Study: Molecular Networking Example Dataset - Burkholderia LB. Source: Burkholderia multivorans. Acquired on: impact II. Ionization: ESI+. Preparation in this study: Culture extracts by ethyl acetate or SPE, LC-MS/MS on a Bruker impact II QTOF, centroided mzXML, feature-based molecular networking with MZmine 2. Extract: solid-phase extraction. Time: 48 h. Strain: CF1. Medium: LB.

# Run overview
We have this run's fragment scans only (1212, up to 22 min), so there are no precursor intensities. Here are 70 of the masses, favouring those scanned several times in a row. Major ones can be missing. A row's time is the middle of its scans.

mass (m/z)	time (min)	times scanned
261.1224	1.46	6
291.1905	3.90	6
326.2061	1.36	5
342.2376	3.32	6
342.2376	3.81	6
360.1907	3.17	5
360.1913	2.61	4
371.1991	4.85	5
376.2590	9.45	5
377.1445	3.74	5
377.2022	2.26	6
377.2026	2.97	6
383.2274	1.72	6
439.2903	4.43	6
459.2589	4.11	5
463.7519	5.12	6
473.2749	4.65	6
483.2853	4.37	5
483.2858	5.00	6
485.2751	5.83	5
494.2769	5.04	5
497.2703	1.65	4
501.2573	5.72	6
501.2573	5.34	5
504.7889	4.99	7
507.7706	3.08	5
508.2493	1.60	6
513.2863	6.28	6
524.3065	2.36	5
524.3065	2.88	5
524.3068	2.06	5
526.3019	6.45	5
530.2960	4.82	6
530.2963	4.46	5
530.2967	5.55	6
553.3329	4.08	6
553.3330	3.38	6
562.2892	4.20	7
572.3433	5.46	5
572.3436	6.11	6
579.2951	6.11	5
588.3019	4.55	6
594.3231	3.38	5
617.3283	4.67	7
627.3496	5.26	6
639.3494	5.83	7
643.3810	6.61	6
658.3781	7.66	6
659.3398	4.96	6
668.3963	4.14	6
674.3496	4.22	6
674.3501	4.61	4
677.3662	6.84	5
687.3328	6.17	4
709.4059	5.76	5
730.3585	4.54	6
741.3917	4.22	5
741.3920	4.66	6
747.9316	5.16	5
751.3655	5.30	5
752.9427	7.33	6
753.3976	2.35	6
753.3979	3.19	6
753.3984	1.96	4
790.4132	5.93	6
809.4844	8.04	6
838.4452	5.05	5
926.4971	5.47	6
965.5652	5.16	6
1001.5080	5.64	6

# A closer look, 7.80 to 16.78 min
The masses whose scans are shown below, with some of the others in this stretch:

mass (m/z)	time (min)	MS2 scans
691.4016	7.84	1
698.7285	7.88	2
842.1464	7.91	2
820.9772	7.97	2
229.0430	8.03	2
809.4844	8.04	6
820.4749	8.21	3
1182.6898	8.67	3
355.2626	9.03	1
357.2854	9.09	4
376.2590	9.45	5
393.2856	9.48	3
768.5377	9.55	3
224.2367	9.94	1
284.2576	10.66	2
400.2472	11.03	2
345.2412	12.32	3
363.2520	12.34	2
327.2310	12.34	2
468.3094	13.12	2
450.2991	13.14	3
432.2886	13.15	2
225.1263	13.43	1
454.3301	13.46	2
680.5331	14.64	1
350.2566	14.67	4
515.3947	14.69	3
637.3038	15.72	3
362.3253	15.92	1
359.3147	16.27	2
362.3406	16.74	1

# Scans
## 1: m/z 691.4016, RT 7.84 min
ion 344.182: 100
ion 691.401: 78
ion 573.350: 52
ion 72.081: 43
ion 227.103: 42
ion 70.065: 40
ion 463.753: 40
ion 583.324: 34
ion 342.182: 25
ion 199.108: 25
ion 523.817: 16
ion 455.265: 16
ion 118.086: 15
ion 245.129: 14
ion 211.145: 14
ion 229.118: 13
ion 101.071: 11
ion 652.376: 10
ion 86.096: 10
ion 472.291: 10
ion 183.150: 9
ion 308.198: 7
By mass alone: 118.086 C5H12NO2+, 101.071 C4H9N2O+, 86.096 C5H12N+, 72.081 C4H10N+, 70.065 C4H8N+.

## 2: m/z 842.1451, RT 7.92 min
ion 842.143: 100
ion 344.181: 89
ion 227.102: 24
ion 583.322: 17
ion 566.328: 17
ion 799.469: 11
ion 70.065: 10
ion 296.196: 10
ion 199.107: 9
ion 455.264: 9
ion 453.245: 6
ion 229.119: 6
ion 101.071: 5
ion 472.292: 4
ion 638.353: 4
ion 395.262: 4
By mass alone: 101.071 C4H9N2O+, 70.065 C4H8N+.

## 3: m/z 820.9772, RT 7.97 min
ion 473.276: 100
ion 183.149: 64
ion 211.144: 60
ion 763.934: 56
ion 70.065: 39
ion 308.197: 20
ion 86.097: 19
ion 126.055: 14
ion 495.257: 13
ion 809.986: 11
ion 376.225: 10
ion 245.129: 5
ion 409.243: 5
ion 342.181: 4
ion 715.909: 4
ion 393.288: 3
By mass alone: 86.097 C5H12N+, 70.065 C4H8N+.

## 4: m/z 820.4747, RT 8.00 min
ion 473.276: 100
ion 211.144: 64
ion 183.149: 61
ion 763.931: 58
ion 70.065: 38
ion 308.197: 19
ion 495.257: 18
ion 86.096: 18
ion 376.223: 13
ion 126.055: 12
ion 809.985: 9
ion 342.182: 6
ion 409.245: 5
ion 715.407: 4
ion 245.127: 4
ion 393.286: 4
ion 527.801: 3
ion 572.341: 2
By mass alone: 86.096 C5H12N+, 70.065 C4H8N+.

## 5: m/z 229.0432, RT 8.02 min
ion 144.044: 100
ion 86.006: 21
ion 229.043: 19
[M+H]+ of C12H8N2OS, probably Indothiazinone, O=C(c1nccs1)c1c[nH]c2ccccc12. Likely class: Indoles and derivatives.
Annotated peaks:
- 86.006: C3H4NS+
- 144.044: C9H6NO+
- 229.043: C12H9N2OS+ precursor
Candidates for C12H8N2OS [M+H]+, with the chance of each:
- Indothiazinone, O=C(c1nccs1)c1c[nH]c2ccccc12 (80%)
- none of these (20%)

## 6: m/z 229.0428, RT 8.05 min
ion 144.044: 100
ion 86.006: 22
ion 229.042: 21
[M+H]+ of C12H8N2OS, probably Indothiazinone, O=C(c1nccs1)c1c[nH]c2ccccc12.
Annotated peaks:
- 86.006: C3H4NS+
- 144.044: C9H6NO+
- 229.042: C12H9N2OS+ precursor
Candidates for C12H8N2OS [M+H]+, with the chance of each:
- Indothiazinone, O=C(c1nccs1)c1c[nH]c2ccccc12 (80%)
- none of these (20%)

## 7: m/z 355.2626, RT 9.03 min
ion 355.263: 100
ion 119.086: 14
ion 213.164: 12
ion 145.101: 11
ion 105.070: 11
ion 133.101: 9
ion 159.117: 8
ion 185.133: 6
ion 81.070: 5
Ion formula C24H35O2+; adduct and structure open. Likely class: Steroids and steroid derivatives.
Annotated peaks:
- 81.070: C6H9+
- 105.070: C8H9+
- 119.086: C9H11+
- 133.101: C10H13+
- 145.101: C11H13+
- 159.117: C12H15+
- 185.133: C14H17+
- 213.164: C16H21+
- 355.263: C24H35O2+ precursor

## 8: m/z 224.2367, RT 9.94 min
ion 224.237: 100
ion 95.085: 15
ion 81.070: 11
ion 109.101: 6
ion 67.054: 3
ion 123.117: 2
Ion formula C15H30N+; adduct and structure open.
Annotated peaks:
- 67.054: C5H7+
- 81.070: C6H9+
- 95.085: C7H11+
- 109.101: C8H13+
- 123.117: C9H15+
- 224.237: C15H30N+ precursor

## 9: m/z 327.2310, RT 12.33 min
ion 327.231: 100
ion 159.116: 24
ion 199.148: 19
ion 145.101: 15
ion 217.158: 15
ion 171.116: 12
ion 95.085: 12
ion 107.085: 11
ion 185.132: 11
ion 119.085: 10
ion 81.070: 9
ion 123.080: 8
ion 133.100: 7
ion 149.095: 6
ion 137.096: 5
Ion formula C22H31O2+; adduct and structure open.
Annotated peaks:
- 81.070: C6H9+
- 95.085: C7H11+
- 107.085: C8H11+
- 119.085: C9H11+
- 123.080: C8H11O+
- 133.100: C10H13+
- 137.096: C9H13O+
- 145.101: C11H13+
- 149.095: C10H13O+
- 159.116: C12H15+
- 171.116: C13H15+
- 185.132: C14H17+
- 199.148: C15H19+
- 217.158: C15H21O+
- 327.231: C22H31O2+ precursor

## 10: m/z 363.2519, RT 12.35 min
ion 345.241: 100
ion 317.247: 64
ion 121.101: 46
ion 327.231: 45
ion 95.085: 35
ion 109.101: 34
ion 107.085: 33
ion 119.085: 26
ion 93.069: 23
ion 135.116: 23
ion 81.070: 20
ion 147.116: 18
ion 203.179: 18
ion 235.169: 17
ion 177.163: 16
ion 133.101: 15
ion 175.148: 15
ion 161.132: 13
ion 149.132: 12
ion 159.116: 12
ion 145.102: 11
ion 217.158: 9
Level 3: related to the [M+H]+ ion of copalic acid, C=C1CCC2C(C)(C)CCCC2(C)C1CCC(C)=CC(=O)O, with +C2H2O2 (+58.0055 Da). Formula C22H34O4, [M+H]+. The link is tentative.
Annotated peaks:
- 81.070: C6H9+
- 93.069: C7H9+
- 95.085: C7H11+
- 107.085: C8H11+
- 109.101: C8H13+
- 119.085: C9H11+
- 121.101: C9H13+
- 133.101: C10H13+
- 135.116: C10H15+
- 145.102: C11H13+
- 147.116: C11H15+
- 149.132: C11H17+
- 159.116: C12H15+
- 161.132: C12H17+
- 175.148: C13H19+
- 177.163: C13H21+
- 203.179: C15H23+
- 217.158: C15H21O+
- 235.169: C15H23O2+
- 317.247: C21H33O2+
- 327.231: C22H31O2+
- 345.241: C22H33O3+

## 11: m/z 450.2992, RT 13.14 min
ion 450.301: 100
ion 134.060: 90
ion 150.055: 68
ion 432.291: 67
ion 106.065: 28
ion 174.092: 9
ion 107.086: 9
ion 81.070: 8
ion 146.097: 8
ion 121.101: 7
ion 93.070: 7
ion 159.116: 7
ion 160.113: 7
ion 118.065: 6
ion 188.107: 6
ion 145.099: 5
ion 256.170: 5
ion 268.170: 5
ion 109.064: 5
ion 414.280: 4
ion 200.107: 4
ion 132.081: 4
Ion formula probably C29H40NO3+.
Annotated peaks:
- 81.070: C6H9+
- 93.070: C7H9+
- 106.065: C7H8N+
- 107.086: C8H11+
- 109.064: C7H9O+
- 118.065: C8H8N+
- 121.101: C9H13+
- 134.060: C8H8NO+
- 146.097: C10H12N+
- 150.055: C8H8NO2+
- 159.116: C12H15+
- 160.113: C11H14N+
- 174.092: C11H12NO+
- 188.107: C12H14NO+
- 200.107: C13H14NO+
- 256.170: C17H22NO+
- 268.170: C18H22NO+
- 414.280: C29H36NO+
- 432.291: C29H38NO2+
- 450.301: C29H40NO3+ precursor

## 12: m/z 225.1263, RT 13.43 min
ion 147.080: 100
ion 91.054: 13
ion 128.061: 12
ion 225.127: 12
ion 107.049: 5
Ion C16H17O+, likely [M+H]+ of C16H16O; structure open.
Annotated peaks:
- 91.054: C7H7+
- 107.049: C7H7O+
- 147.080: C10H11O+
- 225.127: C16H17O+ precursor
Candidates, with the chance of each:
- 2,2-diphenyloxolane, c1ccc(C2(c3ccccc3)CCCO2)cc1 as [M+H]+ (8%)
- 1-(2-benzylphenoxy)propan-2-ol, CC(O)COc1ccccc1Cc1ccccc1 as [M+H-H2O]+ (3%)
- none of these (89%)

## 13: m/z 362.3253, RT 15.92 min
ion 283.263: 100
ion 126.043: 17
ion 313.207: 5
[M+NH4]+ of C20H40O4; a weak lead is 2-(2-hydroxyethoxy)ethyl hexadecanoate, CCCCCCCCCCCCCCCC(=O)OCCOCCO or something close to it. Likely class: Fatty Acyls.
Annotated peaks:
- 283.263: C18H35O2+

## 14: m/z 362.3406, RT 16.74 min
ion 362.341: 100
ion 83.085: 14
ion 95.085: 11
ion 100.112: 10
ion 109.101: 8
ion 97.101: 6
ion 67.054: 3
Ion C24H44NO+, likely [M+H]+ of C24H43NO; structure open. Likely class: Fatty Acyls.
Annotated peaks:
- 67.054: C5H7+
- 83.085: C6H11+
- 95.085: C7H11+
- 97.101: C7H13+
- 100.112: C6H14N+
- 109.101: C8H13+
- 362.341: C24H44NO+ precursor

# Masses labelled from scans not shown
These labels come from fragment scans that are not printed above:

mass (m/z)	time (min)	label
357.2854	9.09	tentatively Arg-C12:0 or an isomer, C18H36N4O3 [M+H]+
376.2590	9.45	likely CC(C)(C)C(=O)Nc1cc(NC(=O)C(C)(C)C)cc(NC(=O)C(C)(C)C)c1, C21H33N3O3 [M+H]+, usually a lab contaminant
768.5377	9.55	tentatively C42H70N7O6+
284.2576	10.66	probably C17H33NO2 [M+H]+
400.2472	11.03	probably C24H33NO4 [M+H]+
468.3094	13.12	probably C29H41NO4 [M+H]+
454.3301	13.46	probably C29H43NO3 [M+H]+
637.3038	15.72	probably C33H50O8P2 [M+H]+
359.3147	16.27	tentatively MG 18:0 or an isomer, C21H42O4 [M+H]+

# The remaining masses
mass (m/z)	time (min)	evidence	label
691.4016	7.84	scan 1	unassigned
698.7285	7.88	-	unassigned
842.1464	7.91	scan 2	unassigned
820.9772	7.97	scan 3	unassigned
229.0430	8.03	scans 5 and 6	likely Indothiazinone, C12H8N2OS [M+H]+
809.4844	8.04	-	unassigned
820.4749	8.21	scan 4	unassigned
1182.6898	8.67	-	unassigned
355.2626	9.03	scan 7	C24H35O2+
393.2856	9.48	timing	probably [M+NH4]+ of the molecule that gives 376.2590 (C21H33N3O3), usually a lab contaminant
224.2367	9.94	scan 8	C15H30N+
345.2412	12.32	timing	probably [M+H-H2O]+ of the molecule that gives 363.2520 (C22H34O4)
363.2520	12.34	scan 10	probably C22H34O4 [M+H]+
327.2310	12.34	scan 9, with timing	probably [M+H-2H2O]+ of the molecule that gives 363.2520 (C22H34O4)
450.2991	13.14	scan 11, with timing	probably [M+H-H2O]+ of the molecule that gives 468.3094 (C29H41NO4)
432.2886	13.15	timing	probably [M+H-2H2O]+ of the molecule that gives 468.3094 (C29H41NO4)
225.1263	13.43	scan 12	probably C16H16O [M+H]+
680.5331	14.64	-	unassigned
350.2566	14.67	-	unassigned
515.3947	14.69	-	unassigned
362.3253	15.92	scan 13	tentatively 2-(2-hydroxyethoxy)ethyl hexadecanoate or an isomer, C20H40O4 [M+NH4]+, usually a lab contaminant
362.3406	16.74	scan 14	probably C24H43NO [M+H]+

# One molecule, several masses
- At 9.45 min, 2 masses probably come from one molecule, likely CC(C)(C)C(=O)Nc1cc(NC(=O)C(C)(C)C)cc(NC(=O)C(C)(C)C)c1 (C21H33N3O3), usually a lab contaminant: 376.2590 [M+H]+ and 393.2856 [M+NH4]+.
- At 12.34 min, 3 masses probably come from one molecule, C22H34O4: 363.2520 [M+H]+, 345.2412 [M+H-H2O]+ and 327.2310 [M+H-2H2O]+.
- At 13.12 min, 3 masses probably come from one molecule, C29H41NO4: 468.3094 [M+H]+, 450.2991 [M+H-H2O]+ and 432.2886 [M+H-2H2O]+.